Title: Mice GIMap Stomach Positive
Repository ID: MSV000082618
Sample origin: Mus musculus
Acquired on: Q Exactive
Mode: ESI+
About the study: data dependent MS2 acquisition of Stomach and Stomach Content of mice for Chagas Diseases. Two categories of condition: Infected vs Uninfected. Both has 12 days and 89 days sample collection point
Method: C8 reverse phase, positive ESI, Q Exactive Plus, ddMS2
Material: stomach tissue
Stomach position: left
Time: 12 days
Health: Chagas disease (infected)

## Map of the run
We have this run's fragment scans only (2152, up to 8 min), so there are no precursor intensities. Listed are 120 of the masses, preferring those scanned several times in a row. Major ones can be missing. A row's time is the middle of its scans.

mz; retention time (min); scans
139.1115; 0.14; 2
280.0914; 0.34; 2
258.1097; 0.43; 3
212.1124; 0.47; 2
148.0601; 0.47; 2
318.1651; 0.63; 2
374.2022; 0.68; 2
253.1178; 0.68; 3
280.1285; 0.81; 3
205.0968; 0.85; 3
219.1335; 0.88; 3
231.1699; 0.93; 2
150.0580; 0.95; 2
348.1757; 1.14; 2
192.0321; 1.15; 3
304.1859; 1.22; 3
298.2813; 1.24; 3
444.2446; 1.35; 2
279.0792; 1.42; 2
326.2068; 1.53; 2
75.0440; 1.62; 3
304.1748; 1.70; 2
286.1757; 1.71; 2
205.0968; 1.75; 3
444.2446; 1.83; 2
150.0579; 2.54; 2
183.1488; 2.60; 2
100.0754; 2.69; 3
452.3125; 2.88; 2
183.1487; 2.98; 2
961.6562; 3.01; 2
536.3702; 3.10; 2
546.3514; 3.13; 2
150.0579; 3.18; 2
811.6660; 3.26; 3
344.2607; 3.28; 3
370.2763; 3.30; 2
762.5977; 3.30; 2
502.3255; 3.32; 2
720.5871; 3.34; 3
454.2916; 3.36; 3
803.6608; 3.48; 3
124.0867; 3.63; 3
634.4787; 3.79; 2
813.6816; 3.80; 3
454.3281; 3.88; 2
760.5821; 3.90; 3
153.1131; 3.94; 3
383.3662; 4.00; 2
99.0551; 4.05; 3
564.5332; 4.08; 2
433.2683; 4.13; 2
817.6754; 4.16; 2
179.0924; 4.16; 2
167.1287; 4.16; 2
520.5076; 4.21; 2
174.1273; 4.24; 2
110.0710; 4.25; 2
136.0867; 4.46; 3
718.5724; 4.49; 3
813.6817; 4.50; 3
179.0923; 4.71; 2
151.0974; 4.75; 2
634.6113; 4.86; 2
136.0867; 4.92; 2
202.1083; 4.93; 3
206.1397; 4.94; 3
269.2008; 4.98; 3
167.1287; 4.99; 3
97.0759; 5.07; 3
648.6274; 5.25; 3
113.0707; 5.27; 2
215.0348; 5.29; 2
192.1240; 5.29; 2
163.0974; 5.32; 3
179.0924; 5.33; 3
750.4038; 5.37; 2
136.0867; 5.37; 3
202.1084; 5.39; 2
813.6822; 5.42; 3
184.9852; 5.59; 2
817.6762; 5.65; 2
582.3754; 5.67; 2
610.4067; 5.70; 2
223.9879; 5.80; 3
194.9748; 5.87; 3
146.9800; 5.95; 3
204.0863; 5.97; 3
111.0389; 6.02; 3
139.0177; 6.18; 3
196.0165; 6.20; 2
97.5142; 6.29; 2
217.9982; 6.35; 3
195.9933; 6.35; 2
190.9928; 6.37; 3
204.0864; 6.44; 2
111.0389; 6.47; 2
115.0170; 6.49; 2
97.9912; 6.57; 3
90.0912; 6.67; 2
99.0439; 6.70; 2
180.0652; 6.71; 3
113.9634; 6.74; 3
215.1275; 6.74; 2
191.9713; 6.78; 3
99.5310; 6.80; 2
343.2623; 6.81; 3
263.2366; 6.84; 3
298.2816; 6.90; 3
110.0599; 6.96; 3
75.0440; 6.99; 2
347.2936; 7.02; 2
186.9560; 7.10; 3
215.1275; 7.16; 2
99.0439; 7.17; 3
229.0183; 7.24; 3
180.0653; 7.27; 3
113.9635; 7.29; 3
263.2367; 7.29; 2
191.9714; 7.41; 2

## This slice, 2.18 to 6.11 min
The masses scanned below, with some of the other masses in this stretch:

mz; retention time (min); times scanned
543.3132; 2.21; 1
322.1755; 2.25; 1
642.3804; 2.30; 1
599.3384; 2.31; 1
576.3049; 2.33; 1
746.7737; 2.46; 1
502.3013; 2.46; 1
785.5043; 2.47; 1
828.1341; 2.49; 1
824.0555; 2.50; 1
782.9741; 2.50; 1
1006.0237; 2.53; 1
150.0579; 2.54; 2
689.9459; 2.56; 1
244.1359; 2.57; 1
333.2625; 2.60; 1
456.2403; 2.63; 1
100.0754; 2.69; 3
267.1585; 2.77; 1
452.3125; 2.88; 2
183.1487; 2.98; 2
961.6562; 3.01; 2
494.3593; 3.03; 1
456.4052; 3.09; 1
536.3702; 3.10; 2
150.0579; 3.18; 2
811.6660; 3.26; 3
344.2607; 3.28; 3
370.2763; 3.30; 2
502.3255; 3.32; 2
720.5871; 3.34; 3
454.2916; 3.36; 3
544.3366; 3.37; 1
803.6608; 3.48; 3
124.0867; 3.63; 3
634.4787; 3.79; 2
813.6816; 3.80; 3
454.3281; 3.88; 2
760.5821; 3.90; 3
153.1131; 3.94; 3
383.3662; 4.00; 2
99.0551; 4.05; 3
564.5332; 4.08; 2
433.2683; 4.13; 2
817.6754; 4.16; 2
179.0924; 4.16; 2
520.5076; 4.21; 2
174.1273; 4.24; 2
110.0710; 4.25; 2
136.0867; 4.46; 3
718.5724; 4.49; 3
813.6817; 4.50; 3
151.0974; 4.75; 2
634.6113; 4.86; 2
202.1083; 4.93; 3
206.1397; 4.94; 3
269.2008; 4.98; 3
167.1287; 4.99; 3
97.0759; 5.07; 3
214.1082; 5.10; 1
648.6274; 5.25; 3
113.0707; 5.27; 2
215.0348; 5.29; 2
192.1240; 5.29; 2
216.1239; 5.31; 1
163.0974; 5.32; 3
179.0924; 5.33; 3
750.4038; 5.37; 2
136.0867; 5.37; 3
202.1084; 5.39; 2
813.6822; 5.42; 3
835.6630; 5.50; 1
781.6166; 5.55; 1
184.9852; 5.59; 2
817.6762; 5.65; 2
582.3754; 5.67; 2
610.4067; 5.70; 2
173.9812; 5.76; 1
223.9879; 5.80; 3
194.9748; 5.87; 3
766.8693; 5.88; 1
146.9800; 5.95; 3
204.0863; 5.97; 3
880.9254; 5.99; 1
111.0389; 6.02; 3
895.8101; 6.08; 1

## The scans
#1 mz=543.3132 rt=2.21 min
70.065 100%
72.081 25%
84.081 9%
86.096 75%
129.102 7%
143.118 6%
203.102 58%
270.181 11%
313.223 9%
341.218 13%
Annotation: Likely formula C24H42N6O8 ([M+H]+, ion C24H43N6O8+). Class: Polypeptides.
Peak formulas, by exact mass: 70.065: C4H8N+; 72.081: C4H10N+; 84.081: C5H10N+; 86.096: C5H12N+; 129.102: C6H13N2O+; 143.118: C7H15N2O+; 203.102: C8H15N2O4+; 270.181: C13H24N3O3+; 313.223: C15H29N4O3+

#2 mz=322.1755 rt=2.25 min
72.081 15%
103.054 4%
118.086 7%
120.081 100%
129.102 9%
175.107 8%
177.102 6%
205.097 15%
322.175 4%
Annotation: Likely formula C16H23N3O4 ([M+H]+, ion C16H24N3O4+).
Peak formulas, by exact mass: 72.081: C4H10N+; 118.086: C5H12NO2+; 120.081: C8H10N+; 129.102: C6H13N2O+; 175.107: C7H15N2O3+; 177.102: C10H13N2O+; 205.097: C11H13N2O2+; 322.175: precursor

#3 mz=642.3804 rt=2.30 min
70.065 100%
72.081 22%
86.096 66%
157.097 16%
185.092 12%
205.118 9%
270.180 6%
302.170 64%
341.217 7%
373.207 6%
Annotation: Likely formula C29H51N7O9 ([M+H]+, ion C29H52N7O9+). Class: Polypeptides.
Peak formulas, by exact mass: 70.065: C4H8N+; 72.081: C4H10N+; 86.096: C5H12N+; 157.097: C7H13N2O2+; 185.092: C8H13N2O3+; 205.118: C8H17N2O4+; 270.180: C13H24N3O3+; 302.170: C13H24N3O5+; 373.207: C16H29N4O6+
Possible structures for C29H51N7O9 [M+H]+ (probability): CC(C)CC(N)C(=O)NCC(=O)NC(C(=O)NC(C)C(=O)N1CCCC1C(=O)NC(CO)C(=O)NC(C(=O)O)C(C)C)C(C)C (in silico) 0.15; not listed 0.85

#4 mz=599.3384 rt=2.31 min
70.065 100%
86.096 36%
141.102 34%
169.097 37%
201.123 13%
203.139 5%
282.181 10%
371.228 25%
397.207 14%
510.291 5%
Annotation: Likely formula C27H46N6O9 ([M+H]+, ion C27H47N6O9+). Class: Polypeptides.
Peak formulas, by exact mass: 70.065: C4H8N+; 86.096: C5H12N+; 141.102: C7H13N2O+; 169.097: C8H13N2O2+; 201.123: C9H17N2O3+; 203.139: C9H19N2O3+; 282.181: C14H24N3O3+; 397.207: C18H29N4O6+; 510.291: C24H40N5O7+

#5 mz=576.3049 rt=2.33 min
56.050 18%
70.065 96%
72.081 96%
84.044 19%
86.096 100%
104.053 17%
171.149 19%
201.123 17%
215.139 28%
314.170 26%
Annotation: Likely formula C25H45N5O8S ([M+H]+, ion C25H46N5O8S+).
Peak formulas, by exact mass: 56.050: C3H6N+; 70.065: C4H8N+; 72.081: C4H10N+; 84.044: C4H6NO+; 86.096: C5H12N+; 104.053: C4H10NS+; 171.149: C9H19N2O+; 201.123: C9H17N2O3+; 215.139: C10H19N2O3+; 314.170: C14H24N3O5+

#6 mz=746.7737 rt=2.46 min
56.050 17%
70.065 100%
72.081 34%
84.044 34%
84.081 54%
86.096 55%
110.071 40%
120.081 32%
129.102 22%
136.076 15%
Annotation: By mass alone: 136.076 C8H10NO+, 120.081 C8H10N+, 86.096 C5H12N+, 84.081 C5H10N+, 84.044 C4H6NO+, 72.081 C4H10N+, 70.065 C4H8N+, 56.050 C3H6N+. Possible markers: 120.081 (phenylalanine immonium), 86.096 (leucine or isoleucine immonium), 84.081 (lysine or pipecolate immonium). Ranked ion formulas (unconfirmed): C50H100NO2+, score 0.56.

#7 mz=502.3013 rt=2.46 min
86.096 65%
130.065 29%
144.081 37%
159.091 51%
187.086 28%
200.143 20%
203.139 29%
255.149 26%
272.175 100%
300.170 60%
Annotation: Likely formula C26H39N5O5 ([M+H]+, ion C26H40N5O5+). Class: Polypeptides.
Peak formulas, by exact mass: 86.096: C5H12N+; 130.065: C9H8N+; 144.081: C10H10N+; 159.091: C10H11N2+; 187.086: C11H11N2O+; 200.143: C14H18N+; 203.139: C9H19N2O3+; 255.149: C16H19N2O+; 272.175: C16H22N3O+; 300.170: C17H22N3O2+
Possible structures for C26H39N5O5 [M+H]+ (probability): CCC(C)C(NC(=O)C(N)Cc1c[nH]c2ccccc12)C(=O)NC(CC(C)C)C(=O)NC(C)C(=O)O (in silico) 0.07; CCC(C)C(NC(=O)C(N)Cc1c[nH]c2ccccc12)C(=O)NC(C(=O)NC(C)C(=O)O)C(C)CC (in silico) 0.04; not listed 0.89

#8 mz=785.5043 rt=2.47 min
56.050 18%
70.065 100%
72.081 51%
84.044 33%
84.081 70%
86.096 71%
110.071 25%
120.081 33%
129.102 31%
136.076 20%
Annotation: By mass alone: 136.076 C8H10NO+, 129.102 C6H13N2O+, 120.081 C8H10N+, 110.071 C5H8N3+, 86.096 C5H12N+, 84.081 C5H10N+, 84.044 C4H6NO+, 72.081 C4H10N+, 70.065 C4H8N+, 56.050 C3H6N+. Possible markers: 136.076 (tyrosine immonium), 120.081 (phenylalanine immonium), 110.071 (histidine immonium).

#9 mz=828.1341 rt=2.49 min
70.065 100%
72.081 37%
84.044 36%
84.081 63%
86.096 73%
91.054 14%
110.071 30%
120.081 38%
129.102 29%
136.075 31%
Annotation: By mass alone: 136.075 C8H10NO+, 129.102 C6H13N2O+, 120.081 C8H10N+, 110.071 C5H8N3+, 91.054 C7H7+, 86.096 C5H12N+, 84.081 C5H10N+, 84.044 C4H6NO+, 72.081 C4H10N+, 70.065 C4H8N+. Possible markers: 136.075 (tyrosine immonium), 120.081 (phenylalanine immonium), 110.071 (histidine immonium).

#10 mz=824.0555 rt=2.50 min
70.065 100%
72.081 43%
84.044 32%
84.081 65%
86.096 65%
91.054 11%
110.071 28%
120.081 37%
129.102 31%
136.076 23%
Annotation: By mass alone: 136.076 C8H10NO+, 129.102 C6H13N2O+, 120.081 C8H10N+, 110.071 C5H8N3+, 91.054 C7H7+, 86.096 C5H12N+, 84.081 C5H10N+, 84.044 C4H6NO+, 72.081 C4H10N+, 70.065 C4H8N+. Possible markers: 136.076 (tyrosine immonium), 120.081 (phenylalanine immonium), 110.071 (histidine immonium).

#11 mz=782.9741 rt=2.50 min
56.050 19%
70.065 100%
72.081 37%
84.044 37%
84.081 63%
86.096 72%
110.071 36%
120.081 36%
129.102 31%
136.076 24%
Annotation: By mass alone: 136.076 C8H10NO+, 129.102 C6H13N2O+, 120.081 C8H10N+, 110.071 C5H8N3+, 86.096 C5H12N+, 84.081 C5H10N+, 84.044 C4H6NO+, 72.081 C4H10N+, 70.065 C4H8N+, 56.050 C3H6N+. Possible markers: 136.076 (tyrosine immonium), 120.081 (phenylalanine immonium), 110.071 (histidine immonium).

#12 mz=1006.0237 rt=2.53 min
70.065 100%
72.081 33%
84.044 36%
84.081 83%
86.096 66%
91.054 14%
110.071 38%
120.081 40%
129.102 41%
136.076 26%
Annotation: By mass alone: 136.076 C8H10NO+, 129.102 C6H13N2O+, 120.081 C8H10N+, 110.071 C5H8N3+, 91.054 C7H7+, 86.096 C5H12N+, 84.081 C5H10N+, 84.044 C4H6NO+, 72.081 C4H10N+, 70.065 C4H8N+. Possible markers: 136.076 (tyrosine immonium), 120.081 (phenylalanine immonium), 110.071 (histidine immonium).

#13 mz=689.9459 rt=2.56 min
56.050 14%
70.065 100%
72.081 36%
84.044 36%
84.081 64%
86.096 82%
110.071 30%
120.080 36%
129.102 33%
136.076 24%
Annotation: By mass alone: 136.076 C8H10NO+, 129.102 C6H13N2O+, 120.080 C8H10N+, 110.071 C5H8N3+, 86.096 C5H12N+, 84.081 C5H10N+, 84.044 C4H6NO+, 72.081 C4H10N+, 70.065 C4H8N+, 56.050 C3H6N+. Possible markers: 136.076 (tyrosine immonium), 120.080 (phenylalanine immonium), 110.071 (histidine immonium).

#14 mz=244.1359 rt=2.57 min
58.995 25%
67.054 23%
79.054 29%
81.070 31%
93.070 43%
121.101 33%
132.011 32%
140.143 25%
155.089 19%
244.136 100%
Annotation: Composition C12H22NO2S+; not identified further. Class: Carboxylic acids and derivatives.
Peak formulas, by exact mass: 58.995: C2H3S+; 67.054: C5H7+; 79.054: C6H7+; 81.070: C6H9+; 93.070: C7H9+; 121.101: C9H13+; 132.011: C4H6NO2S+; 140.143: C9H18N+; 155.089: C9H15S+; 244.136: precursor

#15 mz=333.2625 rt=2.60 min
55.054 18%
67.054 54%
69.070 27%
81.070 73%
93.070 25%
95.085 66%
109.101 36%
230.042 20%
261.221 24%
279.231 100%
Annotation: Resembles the [M+H]+ spectrum of 13,14-dihydro Prostaglandin F1-alpha (CCCCCC(O)CCC1C(O)CC(O)C1CCCCCCC(=O)O, m/z 359.2792); the precursor differs by -C2H2. Formula C18H36O5, [M+H]+. Likely change: C2H2 fewer. The formula is firmer than the structure.
Peak formulas, by exact mass: 55.054: C4H7+; 67.054: C5H7+; 69.070: C5H9+; 81.070: C6H9+; 93.070: C7H9+; 95.085: C7H11+; 109.101: C8H13+; 261.221: C18H29O+; 279.231: C18H31O2+

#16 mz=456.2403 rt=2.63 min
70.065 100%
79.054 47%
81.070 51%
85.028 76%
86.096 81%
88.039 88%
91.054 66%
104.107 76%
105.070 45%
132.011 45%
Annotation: Ion C23H38NO6S+; neutral C23H37NO6S, RDBE 6; structure open.
Peak formulas, by exact mass: 70.065: C4H8N+; 79.054: C6H7+; 81.070: C6H9+; 85.028: C4H5O2+; 86.096: C5H12N+; 88.039: C3H6NO2+; 91.054: C7H7+; 104.107: C5H14NO+; 105.070: C8H9+; 132.011: C4H6NO2S+

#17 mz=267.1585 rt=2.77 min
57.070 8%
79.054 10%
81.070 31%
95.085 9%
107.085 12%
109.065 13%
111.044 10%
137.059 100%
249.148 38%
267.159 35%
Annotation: Composition C15H23O4+; not identified further.
Peak formulas, by exact mass: 57.070: C4H9+; 79.054: C6H7+; 81.070: C6H9+; 95.085: C7H11+; 107.085: C8H11+; 109.065: C7H9O+; 111.044: C6H7O2+; 137.059: C8H9O2+; 249.148: C15H21O3+; 267.159: precursor

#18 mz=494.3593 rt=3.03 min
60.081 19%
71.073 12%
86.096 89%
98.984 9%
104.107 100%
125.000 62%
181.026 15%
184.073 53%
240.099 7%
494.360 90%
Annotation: Lipid LPC O-17:1 (C25H52NO6P, [M+H]+); chains and positions are not fixed.
Peak formulas, by exact mass: 60.081: C3H10N+; 86.096: C5H12N+; 98.984: H4O4P+; 104.107: C5H14NO+; 125.000: C2H6O4P+; 181.026: C5H10O5P+; 184.073: C5H15NO4P+; 240.099: C8H19NO5P+; 494.360: precursor

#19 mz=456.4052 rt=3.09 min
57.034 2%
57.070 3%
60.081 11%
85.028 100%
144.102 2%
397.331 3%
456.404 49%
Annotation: Fragments are those of a acylcarnitine. Mass fits CAR 20:0, C27H53NO4, as [M+H]+. The spectrum gives chain length, not branching or attachment site.
Peak formulas, by exact mass: 60.081: C3H10N+; 85.028: C4H5O2+; 456.404: precursor

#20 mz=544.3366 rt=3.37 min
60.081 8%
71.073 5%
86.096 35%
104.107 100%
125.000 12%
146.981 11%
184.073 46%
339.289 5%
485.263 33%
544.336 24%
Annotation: Likely formula C26H52NO7P ([M+Na]+, ion C26H52NNaO7P+). Class: Glycerophospholipids.
Peak formulas, by exact mass: 60.081: C3H10N+; 86.096: C5H12N+; 104.107: C5H14NO+; 146.981: C2H5NaO4P+; 339.289: C21H39O3+; 485.263: C23H43NaO7P+; 544.336: precursor

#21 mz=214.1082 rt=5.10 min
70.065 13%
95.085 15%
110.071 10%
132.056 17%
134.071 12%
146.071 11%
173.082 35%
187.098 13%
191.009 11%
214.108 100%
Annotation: Tentative composition C11H12N5+.
Peak formulas, by exact mass: 70.065: C4H8N+; 110.071: C5H8N3+; 132.056: C7H6N3+; 134.071: C7H8N3+; 146.071: C8H8N3+; 173.082: C9H9N4+; 187.098: C10H11N4+; 214.108: precursor

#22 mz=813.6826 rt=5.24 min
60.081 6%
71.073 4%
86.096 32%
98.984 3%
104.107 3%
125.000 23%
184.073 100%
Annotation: sphingomyelin; SM 42:2;O2; C47H93N2O6P; [M+H]+.
Peak formulas, by exact mass: 60.081: C3H10N+; 86.096: C5H12N+; 125.000: C2H6O4P+; 184.073: C5H15NO4P+

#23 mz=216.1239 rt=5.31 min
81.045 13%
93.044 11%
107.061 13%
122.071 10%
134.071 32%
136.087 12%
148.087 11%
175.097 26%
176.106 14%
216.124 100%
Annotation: Composition C11H14N5+; not identified further.
Peak formulas, by exact mass: 81.045: C4H5N2+; 93.044: C5H5N2+; 107.061: C6H7N2+; 122.071: C6H8N3+; 134.071: C7H8N3+; 136.087: C7H10N3+; 148.087: C8H10N3+; 175.097: C9H11N4+; 176.106: C9H12N4+•; 216.124: precursor

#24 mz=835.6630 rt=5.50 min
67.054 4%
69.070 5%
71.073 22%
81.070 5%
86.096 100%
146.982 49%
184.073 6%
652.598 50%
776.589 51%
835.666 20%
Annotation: This mass peaks at the same time as that of scan 22, and the two masses fit one molecule, C47H93N2O6P, as [M+H]+ there and [M+Na]+ here. Lipid SM 42:2;O2 (C47H93N2O6P, [M+Na]+); chains and positions are not fixed.
Peak formulas, by exact mass: 67.054: C5H7+; 69.070: C5H9+; 81.070: C6H9+; 86.096: C5H12N+; 146.982: C2H5NaO4P+; 652.598: C42H79NNaO2+; 776.589: C44H84NNaO6P+; 835.666: precursor

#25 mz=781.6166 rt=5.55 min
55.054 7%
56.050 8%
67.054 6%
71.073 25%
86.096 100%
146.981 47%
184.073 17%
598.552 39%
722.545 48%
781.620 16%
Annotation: Likely formula C43H87N2O6P ([M+Na]+, ion C43H87N2NaO6P+). Class: Sphingolipids.
Peak formulas, by exact mass: 55.054: C4H7+; 56.050: C3H6N+; 67.054: C5H7+; 86.096: C5H12N+; 146.981: C2H5NaO4P+; 598.552: C38H73NNaO2+; 722.545: C40H78NNaO6P+; 781.620: precursor

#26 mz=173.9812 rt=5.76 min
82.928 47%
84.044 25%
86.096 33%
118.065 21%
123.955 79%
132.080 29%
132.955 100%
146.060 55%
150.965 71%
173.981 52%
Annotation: Unassigned.

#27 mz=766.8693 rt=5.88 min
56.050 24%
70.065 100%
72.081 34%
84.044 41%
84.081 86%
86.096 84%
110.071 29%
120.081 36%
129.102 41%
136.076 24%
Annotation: By mass alone: 136.076 C8H10NO+, 129.102 C6H13N2O+, 120.081 C8H10N+, 110.071 C5H8N3+, 86.096 C5H12N+, 84.081 C5H10N+, 84.044 C4H6NO+, 72.081 C4H10N+, 70.065 C4H8N+, 56.050 C3H6N+. Possible markers: 136.076 (tyrosine immonium), 120.081 (phenylalanine immonium), 110.071 (histidine immonium).

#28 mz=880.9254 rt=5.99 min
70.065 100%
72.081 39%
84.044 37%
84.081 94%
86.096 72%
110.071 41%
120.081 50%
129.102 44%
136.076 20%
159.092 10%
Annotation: By mass alone: 159.092 C10H11N2+, 136.076 C8H10NO+, 129.102 C6H13N2O+, 120.081 C8H10N+, 110.071 C5H8N3+, 86.096 C5H12N+, 84.081 C5H10N+, 84.044 C4H6NO+, 72.081 C4H10N+, 70.065 C4H8N+. Possible markers: 136.076 (tyrosine immonium), 120.081 (phenylalanine immonium), 110.071 (histidine immonium).

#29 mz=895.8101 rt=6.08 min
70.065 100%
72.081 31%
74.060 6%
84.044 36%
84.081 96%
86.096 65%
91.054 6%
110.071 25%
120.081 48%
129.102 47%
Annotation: By mass alone: 129.102 C6H13N2O+, 120.081 C8H10N+, 110.071 C5H8N3+, 91.054 C7H7+, 86.096 C5H12N+, 84.081 C5H10N+, 84.044 C4H6NO+, 74.060 C3H8NO+, 72.081 C4H10N+, 70.065 C4H8N+. Possible markers: 120.081 (phenylalanine immonium), 110.071 (histidine immonium), 86.096 (leucine or isoleucine immonium).

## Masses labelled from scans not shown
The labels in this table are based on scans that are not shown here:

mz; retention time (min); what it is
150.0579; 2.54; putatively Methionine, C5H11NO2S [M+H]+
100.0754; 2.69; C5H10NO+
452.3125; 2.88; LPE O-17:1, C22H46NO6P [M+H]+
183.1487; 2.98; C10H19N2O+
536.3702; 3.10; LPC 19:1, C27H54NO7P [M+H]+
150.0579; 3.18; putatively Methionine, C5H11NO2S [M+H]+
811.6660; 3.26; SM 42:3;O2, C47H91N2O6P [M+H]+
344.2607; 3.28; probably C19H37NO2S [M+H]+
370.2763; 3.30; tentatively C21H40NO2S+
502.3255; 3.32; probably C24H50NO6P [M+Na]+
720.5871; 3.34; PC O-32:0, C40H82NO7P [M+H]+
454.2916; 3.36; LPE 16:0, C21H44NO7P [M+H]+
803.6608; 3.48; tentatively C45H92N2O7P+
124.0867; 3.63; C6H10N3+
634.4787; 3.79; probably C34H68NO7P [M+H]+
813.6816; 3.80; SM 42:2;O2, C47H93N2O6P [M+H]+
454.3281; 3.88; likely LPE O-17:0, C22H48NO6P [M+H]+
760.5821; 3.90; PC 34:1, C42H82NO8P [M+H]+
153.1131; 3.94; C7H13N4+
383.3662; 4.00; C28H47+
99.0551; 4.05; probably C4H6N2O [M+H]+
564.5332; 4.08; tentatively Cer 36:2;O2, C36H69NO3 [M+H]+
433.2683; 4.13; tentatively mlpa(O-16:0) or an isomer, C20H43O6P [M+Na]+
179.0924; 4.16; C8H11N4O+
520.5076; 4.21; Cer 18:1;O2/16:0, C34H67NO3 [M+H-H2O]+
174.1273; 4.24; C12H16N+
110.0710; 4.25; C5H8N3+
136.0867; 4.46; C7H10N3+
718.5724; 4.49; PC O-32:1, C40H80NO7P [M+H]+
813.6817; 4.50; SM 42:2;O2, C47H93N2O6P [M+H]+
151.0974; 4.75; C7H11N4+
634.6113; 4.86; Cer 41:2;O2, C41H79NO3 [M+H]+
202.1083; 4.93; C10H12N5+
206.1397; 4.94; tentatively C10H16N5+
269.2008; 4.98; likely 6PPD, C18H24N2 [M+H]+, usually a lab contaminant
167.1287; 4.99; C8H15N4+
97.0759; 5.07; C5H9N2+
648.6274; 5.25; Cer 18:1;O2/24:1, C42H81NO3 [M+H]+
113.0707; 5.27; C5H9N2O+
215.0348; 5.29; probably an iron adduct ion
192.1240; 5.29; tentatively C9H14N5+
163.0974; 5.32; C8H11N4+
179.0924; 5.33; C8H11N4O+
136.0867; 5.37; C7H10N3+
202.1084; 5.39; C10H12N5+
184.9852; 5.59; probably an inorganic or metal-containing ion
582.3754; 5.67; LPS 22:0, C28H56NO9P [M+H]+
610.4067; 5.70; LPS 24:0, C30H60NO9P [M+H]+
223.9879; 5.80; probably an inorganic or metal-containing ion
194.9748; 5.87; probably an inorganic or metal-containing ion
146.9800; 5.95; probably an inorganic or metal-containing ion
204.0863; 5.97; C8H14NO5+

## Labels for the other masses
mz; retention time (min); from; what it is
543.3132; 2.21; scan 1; probably C24H42N6O8 [M+H]+
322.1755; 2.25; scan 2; probably C16H23N3O4 [M+H]+
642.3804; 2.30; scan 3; probably C29H51N7O9 [M+H]+
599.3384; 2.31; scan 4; probably C27H46N6O9 [M+H]+
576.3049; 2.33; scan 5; probably C25H45N5O8S [M+H]+
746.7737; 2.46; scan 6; no label
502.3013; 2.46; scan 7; probably C26H39N5O5 [M+H]+
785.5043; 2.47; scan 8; no label
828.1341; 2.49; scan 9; no label
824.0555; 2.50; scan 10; no label
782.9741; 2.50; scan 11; no label
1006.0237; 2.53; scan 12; no label
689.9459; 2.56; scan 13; no label
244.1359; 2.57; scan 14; C12H22NO2S+
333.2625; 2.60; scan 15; probably C18H36O5 [M+H]+
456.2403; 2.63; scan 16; C23H38NO6S+
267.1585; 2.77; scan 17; C15H23O4+
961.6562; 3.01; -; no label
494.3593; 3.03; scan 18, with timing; LPC O-17:1, C25H52NO6P [M+H]+, though it may just be [M+K]+ of the molecule that gives 456.4052 (CAR 20:0)
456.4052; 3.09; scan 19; CAR 20:0, C27H53NO4 [M+H]+
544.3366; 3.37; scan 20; probably C26H52NO7P [M+Na]+
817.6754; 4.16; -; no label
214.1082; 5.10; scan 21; tentatively C11H12N5+
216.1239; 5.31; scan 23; C11H14N5+
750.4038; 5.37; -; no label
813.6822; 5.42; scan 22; SM 42:2;O2, C47H93N2O6P [M+H]+
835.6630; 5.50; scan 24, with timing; probably [M+Na]+ of the molecule that gives 813.6822 (SM 42:2;O2)
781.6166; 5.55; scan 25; probably C43H87N2O6P [M+Na]+
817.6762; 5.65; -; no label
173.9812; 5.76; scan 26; no label
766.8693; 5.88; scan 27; no label
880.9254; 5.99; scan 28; no label
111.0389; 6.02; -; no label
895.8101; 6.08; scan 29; no label

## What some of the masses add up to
- At 5.42 min, 2 masses probably come from one molecule, SM 42:2;O2 (C47H93N2O6P): 813.6822 [M+H]+ and 835.6630 [M+Na]+.